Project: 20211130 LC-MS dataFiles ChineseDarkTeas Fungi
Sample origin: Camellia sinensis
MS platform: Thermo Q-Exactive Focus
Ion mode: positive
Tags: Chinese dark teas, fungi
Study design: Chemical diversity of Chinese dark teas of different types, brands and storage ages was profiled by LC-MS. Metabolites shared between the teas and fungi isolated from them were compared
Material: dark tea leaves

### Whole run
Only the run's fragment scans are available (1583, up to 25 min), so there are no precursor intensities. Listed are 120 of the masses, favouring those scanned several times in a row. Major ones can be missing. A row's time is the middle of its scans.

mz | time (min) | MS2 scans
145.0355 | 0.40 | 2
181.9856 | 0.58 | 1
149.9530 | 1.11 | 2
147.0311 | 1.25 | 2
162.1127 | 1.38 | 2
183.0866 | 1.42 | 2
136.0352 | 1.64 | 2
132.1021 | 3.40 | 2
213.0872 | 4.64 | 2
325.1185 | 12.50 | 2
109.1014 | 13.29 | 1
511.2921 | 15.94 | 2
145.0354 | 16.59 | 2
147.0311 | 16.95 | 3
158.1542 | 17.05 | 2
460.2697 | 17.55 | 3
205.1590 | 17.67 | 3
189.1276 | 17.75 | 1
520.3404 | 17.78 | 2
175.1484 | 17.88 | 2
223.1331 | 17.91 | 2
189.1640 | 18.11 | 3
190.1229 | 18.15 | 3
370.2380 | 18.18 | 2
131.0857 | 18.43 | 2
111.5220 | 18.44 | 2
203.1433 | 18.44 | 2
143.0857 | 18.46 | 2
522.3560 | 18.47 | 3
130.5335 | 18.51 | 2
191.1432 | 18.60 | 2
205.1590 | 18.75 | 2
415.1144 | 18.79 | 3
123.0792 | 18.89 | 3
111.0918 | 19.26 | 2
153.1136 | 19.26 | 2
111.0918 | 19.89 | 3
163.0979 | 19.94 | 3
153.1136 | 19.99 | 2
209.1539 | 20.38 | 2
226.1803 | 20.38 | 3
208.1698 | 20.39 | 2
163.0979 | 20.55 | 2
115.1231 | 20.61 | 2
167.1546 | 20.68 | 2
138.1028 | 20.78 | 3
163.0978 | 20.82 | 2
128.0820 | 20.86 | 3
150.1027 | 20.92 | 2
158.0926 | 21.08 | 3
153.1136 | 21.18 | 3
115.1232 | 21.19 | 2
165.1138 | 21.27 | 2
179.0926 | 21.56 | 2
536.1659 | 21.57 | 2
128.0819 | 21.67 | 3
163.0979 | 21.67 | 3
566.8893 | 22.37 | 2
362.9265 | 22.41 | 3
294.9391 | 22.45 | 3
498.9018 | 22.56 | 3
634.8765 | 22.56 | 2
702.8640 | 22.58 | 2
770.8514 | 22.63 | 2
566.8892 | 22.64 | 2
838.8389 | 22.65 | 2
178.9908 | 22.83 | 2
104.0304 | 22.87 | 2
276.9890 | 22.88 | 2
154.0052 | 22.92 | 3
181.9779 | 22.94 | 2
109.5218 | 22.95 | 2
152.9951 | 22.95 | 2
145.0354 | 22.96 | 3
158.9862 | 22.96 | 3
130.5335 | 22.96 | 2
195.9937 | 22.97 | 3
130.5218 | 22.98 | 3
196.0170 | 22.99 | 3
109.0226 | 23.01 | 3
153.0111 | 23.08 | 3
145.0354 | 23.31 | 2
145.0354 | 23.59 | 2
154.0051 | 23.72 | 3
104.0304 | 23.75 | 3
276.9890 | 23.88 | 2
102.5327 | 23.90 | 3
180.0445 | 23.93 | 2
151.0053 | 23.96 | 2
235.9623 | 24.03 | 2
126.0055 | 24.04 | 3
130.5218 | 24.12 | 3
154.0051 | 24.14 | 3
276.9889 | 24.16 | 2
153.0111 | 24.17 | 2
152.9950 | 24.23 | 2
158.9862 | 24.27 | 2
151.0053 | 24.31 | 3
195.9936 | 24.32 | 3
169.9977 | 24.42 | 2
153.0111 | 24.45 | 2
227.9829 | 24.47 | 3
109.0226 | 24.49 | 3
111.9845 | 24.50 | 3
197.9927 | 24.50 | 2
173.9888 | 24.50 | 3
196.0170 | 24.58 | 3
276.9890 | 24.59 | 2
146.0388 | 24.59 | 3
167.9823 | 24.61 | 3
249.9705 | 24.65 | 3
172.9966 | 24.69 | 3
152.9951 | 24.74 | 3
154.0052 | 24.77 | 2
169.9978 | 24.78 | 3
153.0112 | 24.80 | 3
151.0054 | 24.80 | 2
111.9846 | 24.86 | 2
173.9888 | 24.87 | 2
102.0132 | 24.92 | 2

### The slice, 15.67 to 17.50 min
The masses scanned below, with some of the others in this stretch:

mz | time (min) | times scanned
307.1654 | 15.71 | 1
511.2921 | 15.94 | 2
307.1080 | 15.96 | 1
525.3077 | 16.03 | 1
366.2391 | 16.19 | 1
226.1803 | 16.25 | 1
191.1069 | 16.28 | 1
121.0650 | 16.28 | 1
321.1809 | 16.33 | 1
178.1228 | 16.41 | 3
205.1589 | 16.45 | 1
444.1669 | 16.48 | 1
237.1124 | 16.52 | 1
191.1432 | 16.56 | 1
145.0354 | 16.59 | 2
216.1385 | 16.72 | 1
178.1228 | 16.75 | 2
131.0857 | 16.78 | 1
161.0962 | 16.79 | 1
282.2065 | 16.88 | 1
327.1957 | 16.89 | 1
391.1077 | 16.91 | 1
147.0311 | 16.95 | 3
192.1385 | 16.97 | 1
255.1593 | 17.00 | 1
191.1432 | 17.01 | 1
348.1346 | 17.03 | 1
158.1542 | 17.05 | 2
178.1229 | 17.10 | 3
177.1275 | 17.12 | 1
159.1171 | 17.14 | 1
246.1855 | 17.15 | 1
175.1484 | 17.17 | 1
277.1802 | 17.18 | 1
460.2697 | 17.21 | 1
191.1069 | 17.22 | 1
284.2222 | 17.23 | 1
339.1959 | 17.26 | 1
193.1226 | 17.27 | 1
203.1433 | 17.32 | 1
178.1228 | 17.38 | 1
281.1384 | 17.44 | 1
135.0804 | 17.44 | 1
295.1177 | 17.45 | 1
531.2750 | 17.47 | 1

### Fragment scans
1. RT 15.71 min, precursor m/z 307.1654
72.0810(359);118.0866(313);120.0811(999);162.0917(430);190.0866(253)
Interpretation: C16H23N2O4+; most likely C16H22N2O4 as [M+H]+. No structure assigned. Likely class: Carboxylic acids and derivatives.
Fragment ions:
- m/z 72.0810 C4H10N+
- m/z 118.0866 C5H12NO2+ (C11H11NO2 lost)
- m/z 120.0811 C8H10N+ (C8H13NO4 lost)
- m/z 162.0917 C10H12NO+ (C6H11NO3 lost)
- m/z 190.0866 C11H12NO2+ (C5H11NO2 lost)

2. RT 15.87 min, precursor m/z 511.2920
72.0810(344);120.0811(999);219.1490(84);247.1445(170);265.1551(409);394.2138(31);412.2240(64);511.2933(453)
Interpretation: C28H39N4O5+; most likely C28H38N4O5 as [M+H]+. No structure assigned.
Fragment ions:
- m/z 72.0810 C4H10N+
- m/z 120.0811 C8H10N+
- m/z 219.1490 C13H19N2O+
- m/z 247.1445 C14H19N2O2+
- m/z 265.1551 C14H21N2O3+
- m/z 412.2240 C23H30N3O4+ (C5H9NO lost)
- m/z 511.2933 C28H39N4O5+ precursor
Chance of each structure for C28H38N4O5 [M+H]+:
- CC(C)C(N)C(=O)NC(Cc1ccccc1)C(=O)NC(Cc1ccccc1)C(=O)NC(C(=O)O)C(C)C (in silico), p=0.20
- Bilaid A, CC(C)C(NC(=O)C(N)Cc1ccccc1)C(=O)NC(C(=O)NC(Cc1ccccc1)C(=O)O)C(C)C, p=0.05
- not listed, p=0.75

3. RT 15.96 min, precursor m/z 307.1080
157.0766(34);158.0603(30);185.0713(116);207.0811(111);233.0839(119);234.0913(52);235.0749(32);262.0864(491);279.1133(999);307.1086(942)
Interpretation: C18H15N2O3+; most likely C18H14N2O3 as [M+H]+. No structure assigned.
Fragment ions:
- m/z 185.0713 C11H9N2O+ (C7H6O2 lost)
- m/z 207.0811 C15H11O+ (C3H4N2O2 lost)
- m/z 233.0839 C16H11NO+•
- m/z 234.0913 C16H12NO+ (C2H3NO2 lost)
- m/z 262.0864 C17H12NO2+ (CH3NO lost)
- m/z 279.1133 C17H15N2O2+ (CO lost)
- m/z 307.1086 C18H15N2O3+ precursor
Chance of each structure for C18H14N2O3 [M+H]+:
- N#CC(=Cc1ccc(O)cc1)C(=Cc1ccc(O)cc1)NC=O (in silico), p=0.17
- [C-]#[N+]C(=Cc1ccc(O)cc1)C(=Cc1ccc(O)cc1)NC=O (in silico), p=0.05
- not listed, p=0.78

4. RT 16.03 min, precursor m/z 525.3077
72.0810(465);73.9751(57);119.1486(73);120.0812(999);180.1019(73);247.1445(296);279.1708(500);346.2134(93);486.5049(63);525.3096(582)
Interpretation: C29H41N4O5+; most likely C29H40N4O5 as [M+H]+. No structure assigned.
Fragment ions:
- m/z 72.0810 C4H10N+
- m/z 120.0812 C8H10N+
- m/z 180.1019 C10H14NO2+
- m/z 247.1445 C14H19N2O2+
- m/z 279.1708 C15H23N2O3+
- m/z 346.2134 C19H28N3O3+ (C10H13NO2 lost)
- m/z 525.3096 C29H41N4O5+ precursor
Chance of each structure for C29H40N4O5 [M+H]+:
- COC(=O)C(Cc1ccccc1)NC(=O)C(NC(=O)C(NC(=O)C(N)Cc1ccccc1)C(C)C)C(C)C (in silico), p=0.20
- not listed, p=0.80

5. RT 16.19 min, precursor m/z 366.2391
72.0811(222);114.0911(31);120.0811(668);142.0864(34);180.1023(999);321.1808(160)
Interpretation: C19H32N3O4+; most likely C19H31N3O4 as [M+H]+. No structure assigned.
Fragment ions:
- m/z 72.0811 C4H10N+
- m/z 120.0811 C8H10N+
- m/z 180.1023 C10H14NO2+ (C9H18N2O2 lost)
- m/z 321.1808 C17H25N2O4+ (C2H7N lost)

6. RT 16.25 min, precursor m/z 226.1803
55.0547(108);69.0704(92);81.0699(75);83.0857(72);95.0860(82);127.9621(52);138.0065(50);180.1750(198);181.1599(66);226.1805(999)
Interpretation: Ion formula C13H24NO2+; adduct and structure open.
Fragment ions:
- m/z 55.0547 C4H7+ (C9H17NO2 lost)
- m/z 69.0704 C5H9+ (C8H15NO2 lost)
- m/z 81.0699 C6H9+ (C7H15NO2 lost)
- m/z 83.0857 C6H11+ (C7H13NO2 lost)
- m/z 95.0860 C7H11+ (C6H13NO2 lost)
- m/z 180.1750 C12H22N+ (CH2O2 lost)
- m/z 181.1599 C12H21O+ (CH3NO lost)
- m/z 226.1805 C13H24NO2+ precursor

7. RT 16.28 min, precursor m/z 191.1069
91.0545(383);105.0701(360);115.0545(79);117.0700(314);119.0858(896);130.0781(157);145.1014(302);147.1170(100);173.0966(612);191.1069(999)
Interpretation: C12H15O2+; most likely C12H14O2 as [M+H]+. No structure assigned.
Fragment ions:
- m/z 91.0545 C7H7+ (C5H8O2 lost)
- m/z 105.0701 C8H9+ (C4H6O2 lost)
- m/z 115.0545 C9H7+ (C3H8O2 lost)
- m/z 117.0700 C9H9+ (C3H6O2 lost)
- m/z 119.0858 C9H11+ (C3H4O2 lost)
- m/z 130.0781 C10H10+•
- m/z 145.1014 C11H13+ (CH2O2 lost)
- m/z 147.1170 C11H15+ (CO2 lost)
- m/z 173.0966 C12H13O+ (H2O lost)
- m/z 191.1069 C12H15O2+ precursor

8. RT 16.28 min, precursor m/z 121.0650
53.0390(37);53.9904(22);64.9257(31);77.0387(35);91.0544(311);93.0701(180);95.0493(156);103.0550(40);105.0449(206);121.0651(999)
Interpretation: Ion formula C8H9O+; adduct and structure open.
Fragment ions:
- m/z 53.0390 C4H5+ (C4H4O lost)
- m/z 77.0387 C6H5+ (C2H4O lost)
- m/z 91.0544 C7H7+ (CH2O lost)
- m/z 93.0701 C7H9+ (CO lost)
- m/z 95.0493 C6H7O+ (C2H2 lost)
- m/z 103.0550 C8H7+ (H2O lost)
- m/z 121.0651 C8H9O+ precursor

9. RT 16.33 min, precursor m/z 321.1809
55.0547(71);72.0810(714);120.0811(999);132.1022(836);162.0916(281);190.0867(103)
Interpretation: [M+H]+ of C17H24N2O4; a weak lead is COC(=O)C(NC(=O)C(Cc1ccccc1)NC(C)=O)C(C)C or something close to it. Likely class: Carboxylic acids and derivatives.
Fragment ions:
- m/z 55.0547 C4H7+
- m/z 72.0810 C4H10N+
- m/z 120.0811 C8H10N+
- m/z 132.1022 C6H14NO2+ (C11H11NO2 lost)
- m/z 162.0916 C10H12NO+ (C7H13NO3 lost)
- m/z 190.0867 C11H12NO2+ (C6H13NO2 lost)

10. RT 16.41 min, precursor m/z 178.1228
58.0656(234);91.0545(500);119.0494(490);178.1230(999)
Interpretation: Ion formula C11H16NO+; adduct and structure open.
Fragment ions:
- m/z 58.0656 C3H8N+ (C8H8O lost)
- m/z 91.0545 C7H7+ (C4H9NO lost)
- m/z 119.0494 C8H7O+ (C3H9N lost)
- m/z 178.1230 C11H16NO+ precursor
Chance of each structure for C11H16NO [M]+:
- (3-formylphenyl)methyl-trimethylazanium, C[N+](C)(C)Cc1cccc(C=O)c1, p=0.34
- (2-formylphenyl)methyl-trimethylazanium, C[N+](C)(C)Cc1ccccc1C=O, p=0.27
- trimethyl(phenacyl)azanium, C[N+](C)(C)CC(=O)c1ccccc1, p=0.16
- (4-formylphenyl)methyl-trimethylazanium, C[N+](C)(C)Cc1ccc(C=O)cc1, p=0.04
- not listed, p=0.19

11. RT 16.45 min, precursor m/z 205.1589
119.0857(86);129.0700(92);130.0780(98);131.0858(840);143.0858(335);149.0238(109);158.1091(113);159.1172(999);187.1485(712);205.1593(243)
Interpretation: Ion formula C14H21O+; adduct and structure open.
Fragment ions:
- m/z 119.0857 C9H11+ (C5H10O lost)
- m/z 131.0858 C10H11+ (C4H10O lost)
- m/z 143.0858 C11H11+
- m/z 158.1091 C12H14+•
- m/z 159.1172 C12H15+ (C2H6O lost)
- m/z 187.1485 C14H19+ (H2O lost)
- m/z 205.1593 C14H21O+ precursor

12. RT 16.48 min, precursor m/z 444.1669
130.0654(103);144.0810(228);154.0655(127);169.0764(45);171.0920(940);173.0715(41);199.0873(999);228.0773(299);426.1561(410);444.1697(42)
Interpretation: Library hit: BRD-K35234321-001-01-9; C24H21N5O4; [M+H]+; N1C(=O)C2CC3(O)c4ccccc4N4C(=O)C(C)N(C43)C1(C)c1nc3ccccc3c(=O)n12.
Fragment ions:
- m/z 130.0654 C9H8N+
- m/z 144.0810 C10H10N+
- m/z 154.0655 C11H8N+
- m/z 169.0764 C11H9N2+
- m/z 171.0920 C11H11N2+
- m/z 173.0715 C10H9N2O+
- m/z 199.0873 C12H11N2O+
- m/z 228.0773 C12H10N3O2+
- m/z 426.1561 C24H20N5O3+ (H2O lost)
- m/z 444.1697 C24H22N5O4+ precursor

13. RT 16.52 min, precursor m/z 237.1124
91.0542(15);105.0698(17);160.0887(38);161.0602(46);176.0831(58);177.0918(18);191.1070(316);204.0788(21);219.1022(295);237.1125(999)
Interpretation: C13H17O4+; most likely C13H16O4 as [M+H]+. No structure assigned.
Fragment ions:
- m/z 91.0542 C7H7+ (C6H10O4 lost)
- m/z 105.0698 C8H9+ (C5H8O4 lost)
- m/z 160.0887 C11H12O+•
- m/z 161.0602 C10H9O2+ (C3H8O2 lost)
- m/z 176.0831 C11H12O2+•
- m/z 177.0918 C11H13O2+ (C2H4O2 lost)
- m/z 191.1070 C12H15O2+ (CH2O2 lost)
- m/z 219.1022 C13H15O3+ (H2O lost)
- m/z 237.1125 C13H17O4+ precursor

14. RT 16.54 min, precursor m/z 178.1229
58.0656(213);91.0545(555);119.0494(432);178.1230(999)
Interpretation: Ion formula C11H16NO+; adduct and structure open.
Fragment ions:
- m/z 58.0656 C3H8N+ (C8H8O lost)
- m/z 91.0545 C7H7+ (C4H9NO lost)
- m/z 119.0494 C8H7O+ (C3H9N lost)
- m/z 178.1230 C11H16NO+ precursor
Chance of each structure for C11H16NO [M]+:
- (3-formylphenyl)methyl-trimethylazanium, C[N+](C)(C)Cc1cccc(C=O)c1, p=0.34
- (2-formylphenyl)methyl-trimethylazanium, C[N+](C)(C)Cc1ccccc1C=O, p=0.27
- trimethyl(phenacyl)azanium, C[N+](C)(C)CC(=O)c1ccccc1, p=0.16
- (4-formylphenyl)methyl-trimethylazanium, C[N+](C)(C)Cc1ccc(C=O)cc1, p=0.04
- not listed, p=0.19

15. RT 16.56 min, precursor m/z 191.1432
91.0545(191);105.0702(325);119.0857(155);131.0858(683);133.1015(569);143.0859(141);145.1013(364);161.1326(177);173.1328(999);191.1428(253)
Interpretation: Ion formula C13H19O+; adduct and structure open.
Fragment ions:
- m/z 91.0545 C7H7+ (C6H12O lost)
- m/z 105.0702 C8H9+ (C5H10O lost)
- m/z 119.0857 C9H11+ (C4H8O lost)
- m/z 131.0858 C10H11+ (C3H8O lost)
- m/z 133.1015 C10H13+ (C3H6O lost)
- m/z 143.0859 C11H11+
- m/z 145.1013 C11H13+ (C2H6O lost)
- m/z 161.1326 C12H17+ (CH2O lost)
- m/z 173.1328 C13H17+ (H2O lost)
- m/z 191.1428 C13H19O+ precursor

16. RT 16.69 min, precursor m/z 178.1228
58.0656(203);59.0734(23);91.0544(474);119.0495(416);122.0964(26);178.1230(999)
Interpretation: Ion formula C11H16NO+; adduct and structure open.
Fragment ions:
- m/z 58.0656 C3H8N+ (C8H8O lost)
- m/z 91.0544 C7H7+ (C4H9NO lost)
- m/z 119.0495 C8H7O+ (C3H9N lost)
- m/z 122.0964 C8H12N+ (C3H4O lost)
- m/z 178.1230 C11H16NO+ precursor
Chance of each structure for C11H16NO [M]+:
- (3-formylphenyl)methyl-trimethylazanium, C[N+](C)(C)Cc1cccc(C=O)c1, p=0.34
- (2-formylphenyl)methyl-trimethylazanium, C[N+](C)(C)Cc1ccccc1C=O, p=0.27
- trimethyl(phenacyl)azanium, C[N+](C)(C)CC(=O)c1ccccc1, p=0.16
- (4-formylphenyl)methyl-trimethylazanium, C[N+](C)(C)Cc1ccc(C=O)cc1, p=0.04
- not listed, p=0.19

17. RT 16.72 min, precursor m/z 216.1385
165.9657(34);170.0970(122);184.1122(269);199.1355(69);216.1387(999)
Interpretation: C14H18NO+; most likely C14H17NO as [M+H]+. No structure assigned.
Fragment ions:
- m/z 170.0970 C12H12N+ (C2H6O lost)
- m/z 184.1122 C13H14N+ (CH4O lost)
- m/z 199.1355 C14H17N+•
- m/z 216.1387 C14H18NO+ precursor

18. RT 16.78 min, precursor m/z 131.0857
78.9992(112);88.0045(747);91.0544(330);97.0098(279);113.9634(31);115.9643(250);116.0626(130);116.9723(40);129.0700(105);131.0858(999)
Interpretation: Ion formula probably C10H11+.

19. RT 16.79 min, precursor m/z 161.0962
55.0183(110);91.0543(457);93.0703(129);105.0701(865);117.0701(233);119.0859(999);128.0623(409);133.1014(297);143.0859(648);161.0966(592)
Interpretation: Ion formula C11H13O+; adduct and structure open.
Fragment ions:
- m/z 55.0183 C3H3O+ (C8H10 lost)
- m/z 91.0543 C7H7+ (C4H6O lost)
- m/z 93.0703 C7H9+ (C4H4O lost)
- m/z 105.0701 C8H9+ (C3H4O lost)
- m/z 117.0701 C9H9+ (C2H4O lost)
- m/z 119.0859 C9H11+ (C2H2O lost)
- m/z 128.0623 C10H8+•
- m/z 133.1014 C10H13+ (CO lost)
- m/z 143.0859 C11H11+ (H2O lost)
- m/z 161.0966 C11H13O+ precursor

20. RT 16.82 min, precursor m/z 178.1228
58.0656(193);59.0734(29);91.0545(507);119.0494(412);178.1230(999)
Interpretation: Ion formula C11H16NO+; adduct and structure open.
Fragment ions:
- m/z 58.0656 C3H8N+ (C8H8O lost)
- m/z 91.0545 C7H7+ (C4H9NO lost)
- m/z 119.0494 C8H7O+ (C3H9N lost)
- m/z 178.1230 C11H16NO+ precursor
Chance of each structure for C11H16NO [M]+:
- (3-formylphenyl)methyl-trimethylazanium, C[N+](C)(C)Cc1cccc(C=O)c1, p=0.34
- (2-formylphenyl)methyl-trimethylazanium, C[N+](C)(C)Cc1ccccc1C=O, p=0.27
- trimethyl(phenacyl)azanium, C[N+](C)(C)CC(=O)c1ccccc1, p=0.16
- (4-formylphenyl)methyl-trimethylazanium, C[N+](C)(C)Cc1ccc(C=O)cc1, p=0.04
- not listed, p=0.19

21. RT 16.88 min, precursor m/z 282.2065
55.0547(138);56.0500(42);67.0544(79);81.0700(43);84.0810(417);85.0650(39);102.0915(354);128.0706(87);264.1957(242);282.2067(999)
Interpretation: C16H28NO3+; most likely C16H27NO3 as [M+H]+. No structure assigned. Likely class: Pyrrolidines.
Fragment ions:
- m/z 55.0547 C4H7+
- m/z 56.0500 C3H6N+
- m/z 67.0544 C5H7+
- m/z 81.0700 C6H9+
- m/z 84.0810 C5H10N+ (C11H18O3 lost)
- m/z 85.0650 C5H9O+ (C11H19NO2 lost)
- m/z 102.0915 C5H12NO+ (C11H16O2 lost)
- m/z 128.0706 C6H10NO2+ (C10H18O lost)
- m/z 264.1957 C16H26NO2+ (H2O lost)
- m/z 282.2067 C16H28NO3+ precursor
Chance of each structure for C16H27NO3 [M+H]+:
- CC=CCCCCC(=O)C(C)C(=O)N1CCCC1CO, p=0.50
- not listed, p=0.50

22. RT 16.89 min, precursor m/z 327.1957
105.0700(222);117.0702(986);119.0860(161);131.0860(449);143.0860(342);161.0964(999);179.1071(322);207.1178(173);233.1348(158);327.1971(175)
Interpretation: Ion formula C21H27O3+; adduct and structure open.
Fragment ions:
- m/z 105.0700 C8H9+
- m/z 117.0702 C9H9+
- m/z 119.0860 C9H11+
- m/z 131.0860 C10H11+ (C11H16O3 lost)
- m/z 143.0860 C11H11+ (C10H16O3 lost)
- m/z 161.0964 C11H13O+ (C10H14O2 lost)
- m/z 179.1071 C11H15O2+ (C10H12O lost)
- m/z 207.1178 C16H15+ (C5H12O3 lost)
- m/z 327.1971 C21H27O3+ precursor

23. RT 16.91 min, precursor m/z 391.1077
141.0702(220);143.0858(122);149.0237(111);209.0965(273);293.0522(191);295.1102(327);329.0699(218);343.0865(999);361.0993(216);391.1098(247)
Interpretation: Small ions: 143.0858 C11H11+, 141.0702 C11H9+.

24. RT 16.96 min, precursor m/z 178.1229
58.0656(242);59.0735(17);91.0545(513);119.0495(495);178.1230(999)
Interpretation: Ion formula C11H16NO+; adduct and structure open. Likely class: Benzene and substituted derivatives.
Fragment ions:
- m/z 58.0656 C3H8N+ (C8H8O lost)
- m/z 91.0545 C7H7+ (C4H9NO lost)
- m/z 119.0495 C8H7O+ (C3H9N lost)
- m/z 178.1230 C11H16NO+ precursor
Chance of each structure for C11H16NO [M]+:
- (3-formylphenyl)methyl-trimethylazanium, C[N+](C)(C)Cc1cccc(C=O)c1, p=0.34
- (2-formylphenyl)methyl-trimethylazanium, C[N+](C)(C)Cc1ccccc1C=O, p=0.27
- trimethyl(phenacyl)azanium, C[N+](C)(C)CC(=O)c1ccccc1, p=0.16
- (4-formylphenyl)methyl-trimethylazanium, C[N+](C)(C)Cc1ccc(C=O)cc1, p=0.04
- not listed, p=0.19

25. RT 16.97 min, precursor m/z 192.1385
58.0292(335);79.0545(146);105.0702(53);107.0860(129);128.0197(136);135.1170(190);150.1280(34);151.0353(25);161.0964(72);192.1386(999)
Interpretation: C12H18NO+; most likely C12H17NO as [M+H]+. No structure assigned.
Fragment ions:
- m/z 58.0292 C2H4NO+ (C10H14 lost)
- m/z 79.0545 C6H7+ (C6H11NO lost)
- m/z 105.0702 C8H9+ (C4H9NO lost)
- m/z 107.0860 C8H11+ (C4H7NO lost)
- m/z 135.1170 C10H15+ (C2H3NO lost)
- m/z 150.1280 C10H16N+ (C2H2O lost)
- m/z 161.0964 C11H13O+ (CH5N lost)
- m/z 192.1386 C12H18NO+ precursor
Chance of each structure for C12H17NO [M+H]+:
- 3,4-diethyl-N-methylbenzamide, CCc1ccc(C(=O)NC)cc1CC, p=0.08
- 3,5-diethyl-N-methylbenzamide, CCc1cc(CC)cc(C(=O)NC)c1, p=0.06
- not listed, p=0.86

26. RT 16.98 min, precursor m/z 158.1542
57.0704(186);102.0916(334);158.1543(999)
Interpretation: C9H20NO+; most likely C9H19NO as [M+H]+. No structure assigned.
Fragment ions:
- m/z 57.0704 C4H9+ (C5H11NO lost)
- m/z 102.0916 C5H12NO+ (C4H8 lost)
- m/z 158.1543 C9H20NO+ precursor

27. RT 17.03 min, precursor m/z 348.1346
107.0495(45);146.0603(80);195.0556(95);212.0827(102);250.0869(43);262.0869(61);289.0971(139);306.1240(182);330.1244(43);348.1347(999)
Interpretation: Ion formula C20H18N3O3+; adduct and structure open.
Fragment ions:
- m/z 107.0495 C7H7O+
- m/z 146.0603 C9H8NO+
- m/z 195.0556 C12H7N2O+ (C8H11NO2 lost)
- m/z 212.0827 C12H10N3O+ (C8H8O2 lost)
- m/z 250.0869 C16H12NO2+ (C4H6N2O lost)
- m/z 262.0869 C17H12NO2+ (C3H6N2O lost)
- m/z 289.0971 C18H13N2O2+ (C2H5NO lost)
- m/z 306.1240 C18H16N3O2+ (C2H2O lost)
- m/z 330.1244 C20H16N3O2+ (H2O lost)
- m/z 348.1347 C20H18N3O3+ precursor

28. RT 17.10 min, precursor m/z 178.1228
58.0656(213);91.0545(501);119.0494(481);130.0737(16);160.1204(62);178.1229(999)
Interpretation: Ion formula C11H16NO+; adduct and structure open.
Fragment ions:
- m/z 58.0656 C3H8N+ (C8H8O lost)
- m/z 91.0545 C7H7+ (C4H9NO lost)
- m/z 119.0494 C8H7O+ (C3H9N lost)
- m/z 178.1229 C11H16NO+ precursor
Chance of each structure for C11H16NO [M]+:
- (3-formylphenyl)methyl-trimethylazanium, C[N+](C)(C)Cc1cccc(C=O)c1, p=0.34
- (2-formylphenyl)methyl-trimethylazanium, C[N+](C)(C)Cc1ccccc1C=O, p=0.27
- trimethyl(phenacyl)azanium, C[N+](C)(C)CC(=O)c1ccccc1, p=0.16
- (4-formylphenyl)methyl-trimethylazanium, C[N+](C)(C)Cc1ccc(C=O)cc1, p=0.04
- not listed, p=0.19

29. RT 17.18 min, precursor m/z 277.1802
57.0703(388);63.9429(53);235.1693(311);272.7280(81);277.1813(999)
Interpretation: C17H25O3+; most likely C17H24O3 as [M+H]+. No structure assigned.
Fragment ions:
- m/z 57.0703 C4H9+
- m/z 235.1693 C15H23O2+ (C2H2O lost)
- m/z 277.1813 C17H25O3+ precursor

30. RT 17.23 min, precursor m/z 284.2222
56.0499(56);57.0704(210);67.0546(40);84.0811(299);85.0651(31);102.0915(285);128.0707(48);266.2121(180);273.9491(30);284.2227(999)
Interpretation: Tentatively Scalusamide C, CCCCCCCC(=O)C(C)C(=O)N1CCCC1CO (C16H29NO3, [M+H]+).
Fragment ions:
- m/z 56.0499 C3H6N+
- m/z 57.0704 C4H9+
- m/z 67.0546 C5H7+
- m/z 84.0811 C5H10N+
- m/z 85.0651 C5H9O+ (C11H21NO2 lost)
- m/z 102.0915 C5H12NO+ (C11H18O2 lost)
- m/z 128.0707 C6H10NO2+ (C10H20O lost)
- m/z 266.2121 C16H28NO2+ (H2O lost)
- m/z 284.2227 C16H30NO3+ precursor
Chance of each structure for C16H29NO3 [M+H]+:
- Scalusamide C, CCCCCCCC(=O)C(C)C(=O)N1CCCC1CO, p=0.64
- not listed, p=0.36

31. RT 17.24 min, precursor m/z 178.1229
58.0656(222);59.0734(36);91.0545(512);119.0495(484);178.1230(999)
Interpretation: Ion formula C11H16NO+; adduct and structure open.
Fragment ions:
- m/z 58.0656 C3H8N+ (C8H8O lost)
- m/z 91.0545 C7H7+ (C4H9NO lost)
- m/z 119.0495 C8H7O+ (C3H9N lost)
- m/z 178.1230 C11H16NO+ precursor
Chance of each structure for C11H16NO [M]+:
- (3-formylphenyl)methyl-trimethylazanium, C[N+](C)(C)Cc1cccc(C=O)c1, p=0.34
- (2-formylphenyl)methyl-trimethylazanium, C[N+](C)(C)Cc1ccccc1C=O, p=0.27
- trimethyl(phenacyl)azanium, C[N+](C)(C)CC(=O)c1ccccc1, p=0.16
- (4-formylphenyl)methyl-trimethylazanium, C[N+](C)(C)Cc1ccc(C=O)cc1, p=0.04
- not listed, p=0.19

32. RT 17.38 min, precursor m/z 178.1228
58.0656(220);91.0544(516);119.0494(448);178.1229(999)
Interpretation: Ion formula C11H16NO+; adduct and structure open.
Fragment ions:
- m/z 58.0656 C3H8N+ (C8H8O lost)
- m/z 91.0544 C7H7+ (C4H9NO lost)
- m/z 119.0494 C8H7O+ (C3H9N lost)
- m/z 178.1229 C11H16NO+ precursor
Chance of each structure for C11H16NO [M]+:
- (3-formylphenyl)methyl-trimethylazanium, C[N+](C)(C)Cc1cccc(C=O)c1, p=0.34
- (2-formylphenyl)methyl-trimethylazanium, C[N+](C)(C)Cc1ccccc1C=O, p=0.27
- trimethyl(phenacyl)azanium, C[N+](C)(C)CC(=O)c1ccccc1, p=0.16
- (4-formylphenyl)methyl-trimethylazanium, C[N+](C)(C)Cc1ccc(C=O)cc1, p=0.04
- not listed, p=0.19

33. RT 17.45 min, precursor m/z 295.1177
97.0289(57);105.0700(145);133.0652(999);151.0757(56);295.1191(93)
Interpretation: Ion formula C15H19O6+; adduct and structure open.
Fragment ions:
- m/z 97.0289 C5H5O2+ (C10H14O4 lost)
- m/z 105.0700 C8H9+ (C7H10O6 lost)
- m/z 133.0652 C9H9O+ (C6H10O5 lost)
- m/z 151.0757 C9H11O2+ (C6H8O4 lost)
- m/z 295.1191 C15H19O6+ precursor

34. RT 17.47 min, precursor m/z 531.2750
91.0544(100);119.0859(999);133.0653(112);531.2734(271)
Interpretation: Formula candidates: C33H39O6+, score 0.62. If C33H39O6+: assigned product ions: 133.0653 C9H9O+, 119.0859 C9H11+, 91.0544 C7H7+.

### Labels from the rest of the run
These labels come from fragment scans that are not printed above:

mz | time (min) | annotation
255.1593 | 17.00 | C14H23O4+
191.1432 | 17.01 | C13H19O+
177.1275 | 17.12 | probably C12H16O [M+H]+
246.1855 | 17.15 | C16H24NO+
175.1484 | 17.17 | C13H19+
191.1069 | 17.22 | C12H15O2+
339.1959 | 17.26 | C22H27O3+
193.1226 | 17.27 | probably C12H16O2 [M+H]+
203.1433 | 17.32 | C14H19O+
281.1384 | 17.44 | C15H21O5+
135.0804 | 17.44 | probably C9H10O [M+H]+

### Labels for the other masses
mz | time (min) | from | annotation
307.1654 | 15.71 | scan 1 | probably C16H22N2O4 [M+H]+
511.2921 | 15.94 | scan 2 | probably C28H38N4O5 [M+H]+
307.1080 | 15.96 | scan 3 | probably C18H14N2O3 [M+H]+
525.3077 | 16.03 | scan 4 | probably C29H40N4O5 [M+H]+
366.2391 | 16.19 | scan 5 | probably C19H31N3O4 [M+H]+
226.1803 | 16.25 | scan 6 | C13H24NO2+
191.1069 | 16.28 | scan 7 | probably C12H14O2 [M+H]+
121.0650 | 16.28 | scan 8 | C8H9O+
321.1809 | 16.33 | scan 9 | tentatively COC(=O)C(NC(=O)C(Cc1ccccc1)NC(C)=O)C(C)C or an isomer, C17H24N2O4 [M+H]+
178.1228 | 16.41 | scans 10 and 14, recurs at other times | C11H16NO+ (perhaps background, or a peak's tail)
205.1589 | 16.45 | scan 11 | C14H21O+
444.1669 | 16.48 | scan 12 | putatively BRD-K35234321-001-01-9, C24H21N5O4 [M+H]+
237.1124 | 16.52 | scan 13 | probably C13H16O4 [M+H]+
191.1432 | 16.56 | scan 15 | C13H19O+
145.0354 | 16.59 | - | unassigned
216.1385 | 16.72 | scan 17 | probably C14H17NO [M+H]+
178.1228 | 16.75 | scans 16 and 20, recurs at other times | C11H16NO+ (perhaps background, or a peak's tail)
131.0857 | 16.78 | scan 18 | tentatively C10H11+
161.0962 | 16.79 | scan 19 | C11H13O+
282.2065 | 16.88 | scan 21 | probably C16H27NO3 [M+H]+
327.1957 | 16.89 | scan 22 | C21H27O3+
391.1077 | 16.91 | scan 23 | unassigned
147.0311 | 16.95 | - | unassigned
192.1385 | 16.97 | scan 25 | probably C12H17NO [M+H]+
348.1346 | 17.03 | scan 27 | C20H18N3O3+
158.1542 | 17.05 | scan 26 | probably C9H19NO [M+H]+
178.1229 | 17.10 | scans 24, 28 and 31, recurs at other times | C11H16NO+ (perhaps background, or a peak's tail)
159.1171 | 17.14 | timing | probably [M+H-H2O]+ of the molecule that gives 177.1275 (C12H16O)
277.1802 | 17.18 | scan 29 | probably C17H24O3 [M+H]+
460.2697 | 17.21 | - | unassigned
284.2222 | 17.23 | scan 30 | tentatively Scalusamide C, C16H29NO3 [M+H]+
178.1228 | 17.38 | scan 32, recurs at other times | C11H16NO+ (perhaps background, or a peak's tail)
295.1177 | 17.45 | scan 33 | C15H19O6+
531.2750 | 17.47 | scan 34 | unassigned

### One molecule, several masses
- At 17.12 min, 2 masses probably come from one molecule, C12H16O: 177.1275 [M+H]+ and 159.1171 [M+H-H2O]+.